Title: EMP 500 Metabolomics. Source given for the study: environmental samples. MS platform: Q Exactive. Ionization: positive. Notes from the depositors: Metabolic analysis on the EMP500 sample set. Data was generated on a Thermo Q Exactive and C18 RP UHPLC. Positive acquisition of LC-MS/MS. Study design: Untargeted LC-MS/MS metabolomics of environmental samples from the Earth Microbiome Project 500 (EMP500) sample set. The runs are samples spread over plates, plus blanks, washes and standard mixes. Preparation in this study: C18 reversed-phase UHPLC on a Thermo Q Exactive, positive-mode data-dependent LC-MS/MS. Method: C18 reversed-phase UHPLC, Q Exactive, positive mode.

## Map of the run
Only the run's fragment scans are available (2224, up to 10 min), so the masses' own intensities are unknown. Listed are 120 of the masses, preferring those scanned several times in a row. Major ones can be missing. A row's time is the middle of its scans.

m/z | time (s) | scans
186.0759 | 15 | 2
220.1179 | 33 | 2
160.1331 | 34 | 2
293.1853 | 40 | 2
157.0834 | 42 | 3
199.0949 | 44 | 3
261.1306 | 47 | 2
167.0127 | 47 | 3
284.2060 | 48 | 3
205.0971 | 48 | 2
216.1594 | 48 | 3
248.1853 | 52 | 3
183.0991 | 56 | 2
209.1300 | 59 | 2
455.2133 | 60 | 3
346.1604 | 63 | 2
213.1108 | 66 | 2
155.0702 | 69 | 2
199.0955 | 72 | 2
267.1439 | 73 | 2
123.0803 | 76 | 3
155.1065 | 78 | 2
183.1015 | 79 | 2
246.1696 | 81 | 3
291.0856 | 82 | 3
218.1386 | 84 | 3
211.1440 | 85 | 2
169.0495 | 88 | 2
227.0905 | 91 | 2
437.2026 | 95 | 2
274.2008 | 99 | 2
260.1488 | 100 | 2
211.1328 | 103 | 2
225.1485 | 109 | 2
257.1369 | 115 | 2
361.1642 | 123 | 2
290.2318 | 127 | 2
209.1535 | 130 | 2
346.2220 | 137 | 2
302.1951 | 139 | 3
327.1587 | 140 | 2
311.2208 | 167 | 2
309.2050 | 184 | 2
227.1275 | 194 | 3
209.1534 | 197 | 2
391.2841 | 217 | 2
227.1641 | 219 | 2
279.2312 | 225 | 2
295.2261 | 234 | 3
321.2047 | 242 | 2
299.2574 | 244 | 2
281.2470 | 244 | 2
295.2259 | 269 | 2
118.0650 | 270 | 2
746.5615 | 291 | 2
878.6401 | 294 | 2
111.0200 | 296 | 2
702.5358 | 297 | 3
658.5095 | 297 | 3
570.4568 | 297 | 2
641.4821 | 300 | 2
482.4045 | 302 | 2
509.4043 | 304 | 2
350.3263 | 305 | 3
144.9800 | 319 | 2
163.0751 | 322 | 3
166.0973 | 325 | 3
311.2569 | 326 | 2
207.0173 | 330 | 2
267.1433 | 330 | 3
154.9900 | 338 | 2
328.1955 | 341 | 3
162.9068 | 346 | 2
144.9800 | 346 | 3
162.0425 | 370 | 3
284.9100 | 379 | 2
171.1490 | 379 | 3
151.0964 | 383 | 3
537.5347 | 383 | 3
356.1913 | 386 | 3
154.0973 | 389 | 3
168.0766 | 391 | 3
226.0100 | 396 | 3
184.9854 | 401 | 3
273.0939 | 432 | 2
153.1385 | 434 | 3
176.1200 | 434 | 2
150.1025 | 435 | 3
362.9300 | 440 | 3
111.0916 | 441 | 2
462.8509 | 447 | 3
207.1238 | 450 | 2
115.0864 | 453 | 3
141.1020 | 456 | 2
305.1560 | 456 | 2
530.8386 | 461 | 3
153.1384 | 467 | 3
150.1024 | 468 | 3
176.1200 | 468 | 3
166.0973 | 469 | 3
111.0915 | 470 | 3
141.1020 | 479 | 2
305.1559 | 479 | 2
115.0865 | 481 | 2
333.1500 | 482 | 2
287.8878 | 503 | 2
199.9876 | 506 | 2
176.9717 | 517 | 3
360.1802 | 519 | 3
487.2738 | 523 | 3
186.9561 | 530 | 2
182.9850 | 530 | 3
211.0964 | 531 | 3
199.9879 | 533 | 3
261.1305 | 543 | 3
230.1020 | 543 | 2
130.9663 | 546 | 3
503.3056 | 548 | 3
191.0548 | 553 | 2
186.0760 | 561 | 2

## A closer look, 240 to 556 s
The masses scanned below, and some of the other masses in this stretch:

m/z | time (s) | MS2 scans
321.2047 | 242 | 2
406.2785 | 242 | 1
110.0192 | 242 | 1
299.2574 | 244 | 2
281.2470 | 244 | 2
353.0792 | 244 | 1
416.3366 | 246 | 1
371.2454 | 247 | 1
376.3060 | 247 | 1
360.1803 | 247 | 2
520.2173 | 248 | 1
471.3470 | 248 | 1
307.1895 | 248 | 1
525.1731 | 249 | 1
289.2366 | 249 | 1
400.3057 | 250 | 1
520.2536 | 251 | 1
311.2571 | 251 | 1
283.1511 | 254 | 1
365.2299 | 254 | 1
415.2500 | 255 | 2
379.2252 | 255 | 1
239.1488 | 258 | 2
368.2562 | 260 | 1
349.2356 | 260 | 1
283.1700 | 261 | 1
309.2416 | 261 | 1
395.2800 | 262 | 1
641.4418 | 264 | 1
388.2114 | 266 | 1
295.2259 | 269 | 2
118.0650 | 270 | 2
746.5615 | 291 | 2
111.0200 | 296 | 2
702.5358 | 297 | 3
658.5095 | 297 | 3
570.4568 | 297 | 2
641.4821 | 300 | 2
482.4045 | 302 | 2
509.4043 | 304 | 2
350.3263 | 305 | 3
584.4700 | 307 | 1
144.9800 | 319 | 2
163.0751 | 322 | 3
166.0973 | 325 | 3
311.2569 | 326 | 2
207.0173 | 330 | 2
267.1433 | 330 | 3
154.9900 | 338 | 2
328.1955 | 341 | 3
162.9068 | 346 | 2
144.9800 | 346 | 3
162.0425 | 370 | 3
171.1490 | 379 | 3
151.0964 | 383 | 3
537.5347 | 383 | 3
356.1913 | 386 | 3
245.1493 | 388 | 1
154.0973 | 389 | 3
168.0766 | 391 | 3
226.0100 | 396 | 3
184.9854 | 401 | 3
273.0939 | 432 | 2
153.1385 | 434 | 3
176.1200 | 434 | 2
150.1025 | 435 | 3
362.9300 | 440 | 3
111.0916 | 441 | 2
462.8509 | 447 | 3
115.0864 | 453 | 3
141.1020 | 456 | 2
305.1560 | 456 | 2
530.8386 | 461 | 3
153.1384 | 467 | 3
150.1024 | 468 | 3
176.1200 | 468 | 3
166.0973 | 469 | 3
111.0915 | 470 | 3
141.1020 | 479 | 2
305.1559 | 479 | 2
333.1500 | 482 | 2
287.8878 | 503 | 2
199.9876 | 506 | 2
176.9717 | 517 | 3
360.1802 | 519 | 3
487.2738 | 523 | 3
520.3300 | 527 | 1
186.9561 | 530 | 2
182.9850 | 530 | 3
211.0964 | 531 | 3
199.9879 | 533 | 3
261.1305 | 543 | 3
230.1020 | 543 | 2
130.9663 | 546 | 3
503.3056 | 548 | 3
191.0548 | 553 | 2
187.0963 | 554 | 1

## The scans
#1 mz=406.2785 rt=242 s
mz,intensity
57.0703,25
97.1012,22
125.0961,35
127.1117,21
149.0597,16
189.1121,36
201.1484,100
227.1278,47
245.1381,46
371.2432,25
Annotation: Ion formula probably C20H40NO7+.
Peak assignments: 371.2432 C20H35O6+ (H2O + NH3 lost); 245.1381 C12H21O5+; 201.1484 C11H21O3+; 189.1121 C9H17O4+; 149.0597 C9H9O2+; 127.1117 C8H15O+; 125.0961 C8H13O+; 97.1012 C7H13+; 57.0703 C4H9+

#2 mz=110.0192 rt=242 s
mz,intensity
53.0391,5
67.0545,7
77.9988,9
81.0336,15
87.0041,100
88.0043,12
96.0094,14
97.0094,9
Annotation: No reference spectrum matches. Formula: undetermined.

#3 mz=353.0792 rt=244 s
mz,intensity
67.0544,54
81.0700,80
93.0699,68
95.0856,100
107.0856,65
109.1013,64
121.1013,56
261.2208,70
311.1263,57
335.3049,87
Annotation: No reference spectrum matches. Formula: undetermined. By mass alone: 121.1013 C9H13+, 109.1013 C8H13+, 107.0856 C8H11+, 95.0856 C7H11+, 93.0699 C7H9+, 81.0700 C6H9+, 67.0544 C5H7+.

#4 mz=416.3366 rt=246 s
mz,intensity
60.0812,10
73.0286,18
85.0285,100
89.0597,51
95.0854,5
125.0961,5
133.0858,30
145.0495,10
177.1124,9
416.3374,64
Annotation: Level 3: CAR 16:0;O | C23H45NO5 | [M+H]+.
Peak assignments: 416.3374 precursor; 145.0495 C6H9O4+; 125.0961 C8H13O+; 95.0854 C7H11+; 85.0285 C4H5O2+; 73.0286 C3H5O2+; 60.0812 C3H10N+

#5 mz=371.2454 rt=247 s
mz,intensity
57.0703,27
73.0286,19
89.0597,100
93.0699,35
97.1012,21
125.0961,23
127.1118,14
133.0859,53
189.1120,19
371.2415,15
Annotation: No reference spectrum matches. Formula: undetermined. By mass alone: 133.0859 C6H13O3+, 127.1118 C8H15O+, 125.0961 C8H13O+, 97.1012 C7H13+, 93.0699 C7H9+, 89.0597 C4H9O2+, 73.0286 C3H5O2+, 57.0703 C4H9+. Often a marker: 133.0859 (polyethylene glycol unit), 89.0597 (polyethylene glycol unit); isomers are possible.

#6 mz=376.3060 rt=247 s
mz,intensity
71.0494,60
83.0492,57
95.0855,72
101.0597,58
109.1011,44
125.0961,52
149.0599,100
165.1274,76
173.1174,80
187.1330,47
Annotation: Ion C20H42NO5+, likely [M+NH4]+ of C20H38O5; structure open. This scan alone may not settle the call. (p = 0.71).
Peak assignments: 187.1330 C10H19O3+; 173.1174 C9H17O3+; 165.1274 C11H17O+; 149.0599 C9H9O2+; 125.0961 C8H13O+; 109.1011 C8H13+; 101.0597 C5H9O2+; 95.0855 C7H11+; 83.0492 C5H7O+; 71.0494 C4H7O+

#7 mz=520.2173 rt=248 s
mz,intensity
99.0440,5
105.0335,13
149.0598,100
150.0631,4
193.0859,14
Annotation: Ion C26H34NO10+, likely [M+NH4]+ of C26H30O10; structure open. (p = 0.97).
Structure candidates for C26H30O10 [M+NH4]+, most likely first: O=C(CCC(=O)OCCOCCOC(=O)c1ccccc1)OCCOCCOC(=O)c1ccccc1 (in silico), p=0.23; something else, p=0.77
Peak assignments: 193.0859 C11H13O3+; 149.0598 C9H9O2+; 105.0335 C7H5O+; 99.0440 C5H7O2+

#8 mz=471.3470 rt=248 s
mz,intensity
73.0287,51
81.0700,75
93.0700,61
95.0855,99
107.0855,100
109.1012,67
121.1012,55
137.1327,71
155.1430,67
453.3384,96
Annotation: Ion C30H47O4+, likely [M+H]+ of C30H46O4; structure open. (p = 0.87).
Peak assignments: 155.1430 C10H19O+; 137.1327 C10H17+; 121.1012 C9H13+; 109.1012 C8H13+; 107.0855 C8H11+; 95.0855 C7H11+; 93.0700 C7H9+; 81.0700 C6H9+; 73.0287 C3H5O2+

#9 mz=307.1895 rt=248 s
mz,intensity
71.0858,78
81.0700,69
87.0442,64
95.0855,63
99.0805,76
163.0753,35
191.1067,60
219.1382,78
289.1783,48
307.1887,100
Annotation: A weak lead: FA 18:5;O2, C18H26O4, [M+H]+. (p = 0.50).
Peak assignments: 307.1887 precursor; 219.1382 C14H19O2+ (C4H8O2 lost); 191.1067 C12H15O2+; 163.0753 C10H11O2+; 99.0805 C6H11O+; 95.0855 C7H11+; 87.0442 C4H7O2+; 81.0700 C6H9+; 71.0858 C5H11+

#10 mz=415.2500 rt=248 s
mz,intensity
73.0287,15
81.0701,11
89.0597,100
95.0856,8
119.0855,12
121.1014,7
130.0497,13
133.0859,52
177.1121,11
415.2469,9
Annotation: Ion formula probably C22H39O5S+. May be an in-source fragment. (p = 0.77).
Peak assignments: 415.2469 precursor; 121.1014 C9H13+; 119.0855 C9H11+; 95.0856 C7H11+; 81.0701 C6H9+; 73.0287 C3H5O2+

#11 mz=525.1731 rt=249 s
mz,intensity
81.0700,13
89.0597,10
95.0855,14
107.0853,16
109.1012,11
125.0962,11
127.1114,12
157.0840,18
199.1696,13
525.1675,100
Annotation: Elutes with scan 7, and together they fit one molecule, C26H30O10, as [M+NH4]+ there and [M+Na]+ here. Without that clue: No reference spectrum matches. Tentative formulas, best first: C26H30NaO10+ 0.23. By mass alone: 127.1114 C8H15O+, 125.0962 C8H13O+, 109.1012 C8H13+, 107.0853 C8H11+, 95.0855 C7H11+, 89.0597 C4H9O2+, 81.0700 C6H9+. Often a marker: 89.0597 (polyethylene glycol unit); isomers are possible.

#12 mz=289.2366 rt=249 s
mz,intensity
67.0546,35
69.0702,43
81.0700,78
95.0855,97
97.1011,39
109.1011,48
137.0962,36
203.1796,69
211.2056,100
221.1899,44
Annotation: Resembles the [M+CH3OH+H]+ spectrum of Nephromopsic acid (CCCCCCCCCCCCCC1OC(=O)C(C)C1C(=O)O, m/z 359.2792); the precursor differs by -C4H6O. (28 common, 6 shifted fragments) Formula C15H28O3, [M+CH3OH+H]+. Treat the relationship as a lead only.
Peak assignments: 221.1899 C15H25O+; 211.2056 C14H27O+ (C2H6O3 lost); 203.1796 C15H23+; 137.0962 C9H13O+; 109.1011 C8H13+; 97.1011 C7H13+; 95.0855 C7H11+; 81.0700 C6H9+; 69.0702 C5H9+; 67.0546 C5H7+

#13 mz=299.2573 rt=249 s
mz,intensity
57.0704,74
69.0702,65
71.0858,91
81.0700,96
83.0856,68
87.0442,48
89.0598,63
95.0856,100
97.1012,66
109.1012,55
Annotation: Ion C18H35O3+, likely [M+H]+ of C18H34O3; structure open. (p = 0.83).
Peak assignments: 109.1012 C8H13+; 97.1012 C7H13+; 95.0856 C7H11+; 87.0442 C4H7O2+; 83.0856 C6H11+; 81.0700 C6H9+; 71.0858 C5H11+; 69.0702 C5H9+; 57.0704 C4H9+

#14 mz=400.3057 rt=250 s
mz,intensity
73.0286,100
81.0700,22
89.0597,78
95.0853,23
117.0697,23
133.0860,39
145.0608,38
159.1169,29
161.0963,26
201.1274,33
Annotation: Ion formula probably C22H42NO5+. (p = 0.68).
Peak assignments: 201.1274 C14H17O+; 161.0963 C11H13O+; 159.1169 C12H15+; 117.0697 C9H9+; 95.0853 C7H11+; 81.0700 C6H9+; 73.0286 C3H5O2+

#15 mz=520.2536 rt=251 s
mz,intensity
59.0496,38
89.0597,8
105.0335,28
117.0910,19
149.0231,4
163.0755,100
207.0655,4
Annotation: Ion C27H38NO9+, likely [M+NH4]+ of C27H34O9; structure open. (p = 0.95). Class: Benzene and substituted derivatives.
Peak assignments: 207.0655 C11H11O4+; 163.0755 C10H11O2+; 149.0231 C8H5O3+; 117.0910 C6H13O2+; 105.0335 C7H5O+; 89.0597 C4H9O2+; 59.0496 C3H7O+

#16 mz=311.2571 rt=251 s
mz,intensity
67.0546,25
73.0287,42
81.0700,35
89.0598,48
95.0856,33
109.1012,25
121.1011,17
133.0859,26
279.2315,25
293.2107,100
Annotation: Composition C19H35O3+; not identified further. (p = 1.00).
Peak assignments: 279.2315 C18H31O2+ (CH4O lost); 121.1011 C9H13+; 109.1012 C8H13+; 95.0856 C7H11+; 81.0700 C6H9+; 73.0287 C3H5O2+; 67.0546 C5H7+

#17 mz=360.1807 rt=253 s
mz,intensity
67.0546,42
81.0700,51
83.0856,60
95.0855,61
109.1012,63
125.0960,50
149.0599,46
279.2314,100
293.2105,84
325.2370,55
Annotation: Ion formula probably C20H26NO5+. This scan alone may not settle the call. (p = 0.76).
Peak assignments: 149.0599 C9H9O2+; 125.0960 C8H13O+; 109.1012 C8H13+; 95.0855 C7H11+; 83.0856 C6H11+; 81.0700 C6H9+; 67.0546 C5H7+

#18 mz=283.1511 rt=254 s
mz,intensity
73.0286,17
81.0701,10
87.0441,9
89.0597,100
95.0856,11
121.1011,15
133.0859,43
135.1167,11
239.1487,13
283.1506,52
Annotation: Ion C13H24NaO5+, likely [M+Na]+ of C13H24O5; structure open. This ion alone may not settle the call. (p = 0.79).
Peak assignments: 283.1506 precursor; 135.1167 C10H15+; 133.0859 C6H13O3+; 121.1011 C9H13+; 95.0856 C7H11+; 89.0597 C4H9O2+; 87.0441 C4H7O2+; 81.0701 C6H9+; 73.0286 C3H5O2+

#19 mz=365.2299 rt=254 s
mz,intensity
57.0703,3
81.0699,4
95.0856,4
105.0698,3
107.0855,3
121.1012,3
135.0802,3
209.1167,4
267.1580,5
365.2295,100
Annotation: Ion C19H34NaO5+, likely [M+Na]+ of C19H34O5; structure open. This scan alone may not settle the call. (p = 0.89).
Peak assignments: 365.2295 precursor; 267.1580 C15H23O4+; 209.1167 C12H17O3+; 135.0802 C9H11O+; 121.1012 C9H13+; 107.0855 C8H11+; 105.0698 C8H9+; 95.0856 C7H11+; 81.0699 C6H9+; 57.0703 C4H9+

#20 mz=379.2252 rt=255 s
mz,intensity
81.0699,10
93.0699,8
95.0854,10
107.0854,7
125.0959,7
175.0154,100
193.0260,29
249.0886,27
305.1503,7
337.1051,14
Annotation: Ion formula probably C23H32NaO3+. This ion alone may not settle the call. (p = 0.62).
Peak assignments: 305.1503 C19H22NaO2+ (C4H10O lost); 249.0886 C15H14NaO2+; 193.0260 C11H6NaO2+; 125.0959 C8H13O+; 107.0854 C8H11+; 95.0854 C7H11+; 93.0699 C7H9+; 81.0699 C6H9+

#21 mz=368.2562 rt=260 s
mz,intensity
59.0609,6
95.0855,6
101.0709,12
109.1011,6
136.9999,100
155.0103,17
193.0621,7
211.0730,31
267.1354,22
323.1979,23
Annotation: Ion formula probably C17H39NO5P+. (p = 0.51).
Peak assignments: 323.1979 C15H32O5P+ (C2H7N lost); 267.1354 C11H24O5P+; 211.0730 C7H16O5P+; 193.0621 C7H14O4P+; 155.0103 C3H8O5P+; 136.9999 C3H6O4P+; 109.1011 C8H13+; 95.0855 C7H11+

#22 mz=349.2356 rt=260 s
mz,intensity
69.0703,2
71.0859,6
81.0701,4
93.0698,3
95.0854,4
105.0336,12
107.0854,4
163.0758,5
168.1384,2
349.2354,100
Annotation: Composition C21H33O4+; not identified further. This scan alone may not settle the call. (p = 0.95).
Peak assignments: 349.2354 precursor; 163.0758 C10H11O2+; 107.0854 C8H11+; 105.0336 C7H5O+; 95.0854 C7H11+; 93.0698 C7H9+; 81.0701 C6H9+; 71.0859 C5H11+; 69.0703 C5H9+

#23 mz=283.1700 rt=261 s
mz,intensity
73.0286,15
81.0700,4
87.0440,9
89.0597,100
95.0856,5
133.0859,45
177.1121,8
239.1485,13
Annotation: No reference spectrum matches. Formula: undetermined. By mass alone: 133.0859 C6H13O3+, 95.0856 C7H11+, 89.0597 C4H9O2+, 87.0440 C4H7O2+, 73.0286 C3H5O2+. Often a marker: 133.0859 (polyethylene glycol unit), 89.0597 (polyethylene glycol unit); isomers are possible.

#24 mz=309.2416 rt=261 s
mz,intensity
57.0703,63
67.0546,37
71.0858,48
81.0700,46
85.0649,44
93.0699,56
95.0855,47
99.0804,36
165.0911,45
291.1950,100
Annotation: Ion C19H33O3+, likely [M+H]+ of C19H32O3; structure open. (p = 0.82).
Peak assignments: 165.0911 C10H13O2+; 99.0804 C6H11O+; 95.0855 C7H11+; 93.0699 C7H9+; 85.0649 C5H9O+; 81.0700 C6H9+; 71.0858 C5H11+; 67.0546 C5H7+; 57.0703 C4H9+

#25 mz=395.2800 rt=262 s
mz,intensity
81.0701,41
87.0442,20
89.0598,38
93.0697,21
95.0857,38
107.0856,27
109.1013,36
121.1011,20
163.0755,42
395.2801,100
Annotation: Ion formula probably C23H39O5+. This scan alone may not settle the call. (p = 0.80).
Peak assignments: 395.2801 precursor; 163.0755 C10H11O2+; 121.1011 C9H13+; 109.1013 C8H13+; 107.0856 C8H11+; 95.0857 C7H11+; 93.0697 C7H9+; 87.0442 C4H7O2+; 81.0701 C6H9+

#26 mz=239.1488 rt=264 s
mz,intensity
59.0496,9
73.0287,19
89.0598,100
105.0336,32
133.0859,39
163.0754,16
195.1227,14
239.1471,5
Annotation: [M+H]+ of C10H22O6; probably pentaethylene glycol, OCCOCCOCCOCCOCCO or a near isomer. (p = 0.74). Class: Organooxygen compounds.
Structure candidates for C10H22O6 [M+H]+, most likely first: pentaethylene glycol, OCCOCCOCCOCCOCCO, p=0.33; something else, p=0.67
Peak assignments: 239.1471 precursor; 195.1227 C8H19O5+ (C2H4O lost); 133.0859 C6H13O3+; 105.0336 C7H5O+; 89.0598 C4H9O2+; 73.0287 C3H5O2+; 59.0496 C3H7O+

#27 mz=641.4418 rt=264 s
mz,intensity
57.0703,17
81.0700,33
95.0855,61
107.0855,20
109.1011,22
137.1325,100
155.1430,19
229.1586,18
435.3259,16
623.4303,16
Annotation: Ion formula probably C39H61O7+. This scan alone may not settle the call. (p = 0.85).
Peak assignments: 623.4303 C39H59O6+ (H2O lost); 435.3259 C30H43O2+; 229.1586 C16H21O+; 155.1430 C10H19O+; 137.1325 C10H17+; 109.1011 C8H13+; 107.0855 C8H11+; 95.0855 C7H11+; 81.0700 C6H9+; 57.0703 C4H9+

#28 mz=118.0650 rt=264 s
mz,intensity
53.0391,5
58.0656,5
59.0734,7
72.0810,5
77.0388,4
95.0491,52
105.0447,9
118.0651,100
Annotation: Ion formula probably C8H8N+.

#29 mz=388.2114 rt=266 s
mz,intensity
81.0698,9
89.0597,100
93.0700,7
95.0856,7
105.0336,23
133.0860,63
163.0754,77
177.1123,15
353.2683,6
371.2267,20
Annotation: Ion formula probably C22H30NO5+. (p = 0.64).
Peak assignments: 163.0754 C10H11O2+; 105.0336 C7H5O+; 95.0856 C7H11+; 93.0700 C7H9+; 81.0698 C6H9+

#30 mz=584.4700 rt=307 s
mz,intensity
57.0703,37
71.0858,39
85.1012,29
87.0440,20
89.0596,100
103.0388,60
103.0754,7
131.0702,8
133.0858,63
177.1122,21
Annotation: Tentatively CCCCCCCCCCCCCCOCCOCCOCCOCCOCCOCCOCCOCCO or a related isomer (C30H62O9, [M+NH4]+). (p = 0.57).
Peak assignments: 177.1122 C8H17O4+; 133.0858 C6H13O3+; 131.0702 C6H11O3+; 103.0754 C5H11O2+; 103.0388 C4H7O3+; 89.0596 C4H9O2+; 87.0440 C4H7O2+; 85.1012 C6H13+; 71.0858 C5H11+; 57.0703 C4H9+

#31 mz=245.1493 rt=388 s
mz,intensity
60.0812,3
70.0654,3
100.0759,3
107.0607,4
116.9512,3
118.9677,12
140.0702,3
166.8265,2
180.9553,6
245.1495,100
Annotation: Ion formula probably C11H21N2O4+. This ion alone may not settle the call.

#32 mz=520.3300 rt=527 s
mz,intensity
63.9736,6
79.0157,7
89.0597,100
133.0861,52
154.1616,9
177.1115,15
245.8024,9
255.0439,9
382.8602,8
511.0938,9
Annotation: [M+NH4]+ of C22H46O12, probably undecaethylene glycol, OCCOCCOCCOCCOCCOCCOCCOCCOCCOCCOCCO. (p = 0.85).
Structure candidates for C22H46O12 [M+NH4]+, most likely first: undecaethylene glycol, OCCOCCOCCOCCOCCOCCOCCOCCOCCOCCOCCO, p=0.85; something else, p=0.15
Peak assignments: 177.1115 C8H17O4+ (*CCOCCOCCOCCO); 133.0861 C6H13O3+ (*CCOCCOCCO); 89.0597 C4H9O2+ (*CCOCCO)

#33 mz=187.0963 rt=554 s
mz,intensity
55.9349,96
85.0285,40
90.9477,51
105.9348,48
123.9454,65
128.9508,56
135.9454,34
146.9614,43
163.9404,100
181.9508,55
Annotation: Likely inorganic or metal-containing ion. (p = 0.80)

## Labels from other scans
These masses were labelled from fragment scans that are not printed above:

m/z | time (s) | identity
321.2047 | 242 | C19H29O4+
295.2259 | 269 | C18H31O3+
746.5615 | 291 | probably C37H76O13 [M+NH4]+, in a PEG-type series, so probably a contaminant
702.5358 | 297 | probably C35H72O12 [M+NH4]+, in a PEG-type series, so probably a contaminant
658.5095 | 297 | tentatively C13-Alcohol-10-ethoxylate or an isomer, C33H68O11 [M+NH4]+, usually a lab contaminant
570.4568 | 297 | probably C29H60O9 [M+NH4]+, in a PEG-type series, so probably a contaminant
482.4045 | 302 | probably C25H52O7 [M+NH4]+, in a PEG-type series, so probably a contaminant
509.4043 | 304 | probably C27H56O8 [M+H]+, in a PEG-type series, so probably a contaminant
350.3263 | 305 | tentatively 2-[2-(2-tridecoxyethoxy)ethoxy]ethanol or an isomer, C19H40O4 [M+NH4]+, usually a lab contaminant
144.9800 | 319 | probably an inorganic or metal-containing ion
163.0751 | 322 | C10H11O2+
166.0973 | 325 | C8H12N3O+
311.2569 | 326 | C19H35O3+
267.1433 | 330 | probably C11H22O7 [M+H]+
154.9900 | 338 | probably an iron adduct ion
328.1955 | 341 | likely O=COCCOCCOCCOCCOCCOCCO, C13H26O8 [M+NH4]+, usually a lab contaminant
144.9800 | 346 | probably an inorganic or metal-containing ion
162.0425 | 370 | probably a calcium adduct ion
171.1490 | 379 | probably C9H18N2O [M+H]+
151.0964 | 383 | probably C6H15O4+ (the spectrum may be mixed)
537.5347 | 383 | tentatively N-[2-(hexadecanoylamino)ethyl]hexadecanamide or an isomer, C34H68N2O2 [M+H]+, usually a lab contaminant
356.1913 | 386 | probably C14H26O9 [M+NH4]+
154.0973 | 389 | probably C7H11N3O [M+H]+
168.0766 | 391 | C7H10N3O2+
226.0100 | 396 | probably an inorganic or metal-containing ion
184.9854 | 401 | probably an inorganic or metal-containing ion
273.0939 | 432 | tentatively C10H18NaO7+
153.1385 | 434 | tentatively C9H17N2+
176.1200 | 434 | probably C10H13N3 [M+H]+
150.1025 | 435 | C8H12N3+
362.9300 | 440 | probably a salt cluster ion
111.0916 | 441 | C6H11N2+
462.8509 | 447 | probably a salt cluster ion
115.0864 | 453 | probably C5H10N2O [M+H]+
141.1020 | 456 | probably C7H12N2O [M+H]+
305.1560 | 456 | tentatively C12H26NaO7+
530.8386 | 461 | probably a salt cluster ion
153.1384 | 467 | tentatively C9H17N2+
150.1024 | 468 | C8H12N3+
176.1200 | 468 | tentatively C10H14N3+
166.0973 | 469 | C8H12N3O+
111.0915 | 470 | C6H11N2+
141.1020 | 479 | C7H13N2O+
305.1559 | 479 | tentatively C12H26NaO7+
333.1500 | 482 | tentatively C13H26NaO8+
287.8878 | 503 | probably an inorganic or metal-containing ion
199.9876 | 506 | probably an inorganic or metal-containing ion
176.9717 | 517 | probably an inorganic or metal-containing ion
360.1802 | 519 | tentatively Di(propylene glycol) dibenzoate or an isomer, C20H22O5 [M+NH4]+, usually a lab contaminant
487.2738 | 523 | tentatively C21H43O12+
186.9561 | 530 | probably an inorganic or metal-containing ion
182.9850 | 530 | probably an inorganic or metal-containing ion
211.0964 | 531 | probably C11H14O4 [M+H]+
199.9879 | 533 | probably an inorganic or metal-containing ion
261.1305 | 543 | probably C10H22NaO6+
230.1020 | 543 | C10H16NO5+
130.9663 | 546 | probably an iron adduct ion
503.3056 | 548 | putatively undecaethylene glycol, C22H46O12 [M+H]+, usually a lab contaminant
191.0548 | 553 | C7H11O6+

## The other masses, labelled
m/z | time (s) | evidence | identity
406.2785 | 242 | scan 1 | tentatively C20H40NO7+
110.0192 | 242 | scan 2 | no label
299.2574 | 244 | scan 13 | probably C18H34O3 [M+H]+
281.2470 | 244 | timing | probably [M+H-H2O]+ of the molecule that gives 299.2574 (C18H34O3)
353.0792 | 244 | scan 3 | no label
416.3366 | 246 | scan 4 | CAR 16:0;O, C23H45NO5 [M+H]+
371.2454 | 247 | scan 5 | no label
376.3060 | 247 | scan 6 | probably C20H38O5 [M+NH4]+
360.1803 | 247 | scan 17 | tentatively C20H26NO5+
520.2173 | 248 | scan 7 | probably C26H30O10 [M+NH4]+
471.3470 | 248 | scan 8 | probably C30H46O4 [M+H]+
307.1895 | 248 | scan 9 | tentatively FA 18:5;O2, C18H26O4 [M+H]+
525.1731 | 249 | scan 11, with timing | probably [M+Na]+ of the molecule that gives 520.2173 (C26H30O10)
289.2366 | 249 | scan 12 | probably C15H28O3 [M+CH3OH+H]+
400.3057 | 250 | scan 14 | tentatively C22H42NO5+
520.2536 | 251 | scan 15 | probably C27H34O9 [M+NH4]+
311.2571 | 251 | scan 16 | C19H35O3+
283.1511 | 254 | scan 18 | probably C13H24O5 [M+Na]+
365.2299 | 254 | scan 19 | probably C19H34O5 [M+Na]+
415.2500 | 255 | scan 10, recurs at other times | tentatively C22H39O5S+ (perhaps background, or a peak's tail)
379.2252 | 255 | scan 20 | tentatively C23H32NaO3+
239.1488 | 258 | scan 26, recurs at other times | likely pentaethylene glycol or an isomer, C10H22O6 [M+H]+, usually a lab contaminant (perhaps background, or a peak's tail)
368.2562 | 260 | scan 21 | tentatively C17H39NO5P+
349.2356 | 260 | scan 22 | probably C21H33O4+
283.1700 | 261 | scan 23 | no label
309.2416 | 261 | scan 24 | probably C19H32O3 [M+H]+
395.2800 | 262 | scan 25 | tentatively C23H39O5+
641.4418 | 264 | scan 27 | tentatively C39H61O7+
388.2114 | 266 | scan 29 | tentatively C22H30NO5+
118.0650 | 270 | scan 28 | tentatively C8H8N+
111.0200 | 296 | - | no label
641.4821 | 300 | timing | probably [M+H]+ of the molecule that gives 658.5095 (tentatively C13-Alcohol-10-ethoxylate or an isomer), usually a lab contaminant
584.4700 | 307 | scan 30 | tentatively CCCCCCCCCCCCCCOCCOCCOCCOCCOCCOCCOCCOCCO or an isomer, C30H62O9 [M+NH4]+, usually a lab contaminant
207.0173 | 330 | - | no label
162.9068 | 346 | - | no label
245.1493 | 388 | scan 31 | tentatively C11H21N2O4+
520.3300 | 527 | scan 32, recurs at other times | likely undecaethylene glycol, C22H46O12 [M+NH4]+, usually a lab contaminant (perhaps background, or a peak's tail)
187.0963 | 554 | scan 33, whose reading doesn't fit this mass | no label

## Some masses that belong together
- At 244 s, 2 masses probably come from one molecule, C18H34O3: 299.2574 [M+H]+ and 281.2470 [M+H-H2O]+.
- At 248 s, 2 masses probably come from one molecule, C26H30O10: 520.2173 [M+NH4]+ and 525.1731 [M+Na]+.
- At 297 s, 2 masses probably come from one molecule, tentatively C13-Alcohol-10-ethoxylate or an isomer (C33H68O11), usually a lab contaminant: 658.5095 [M+NH4]+ and 641.4821 [M+H]+.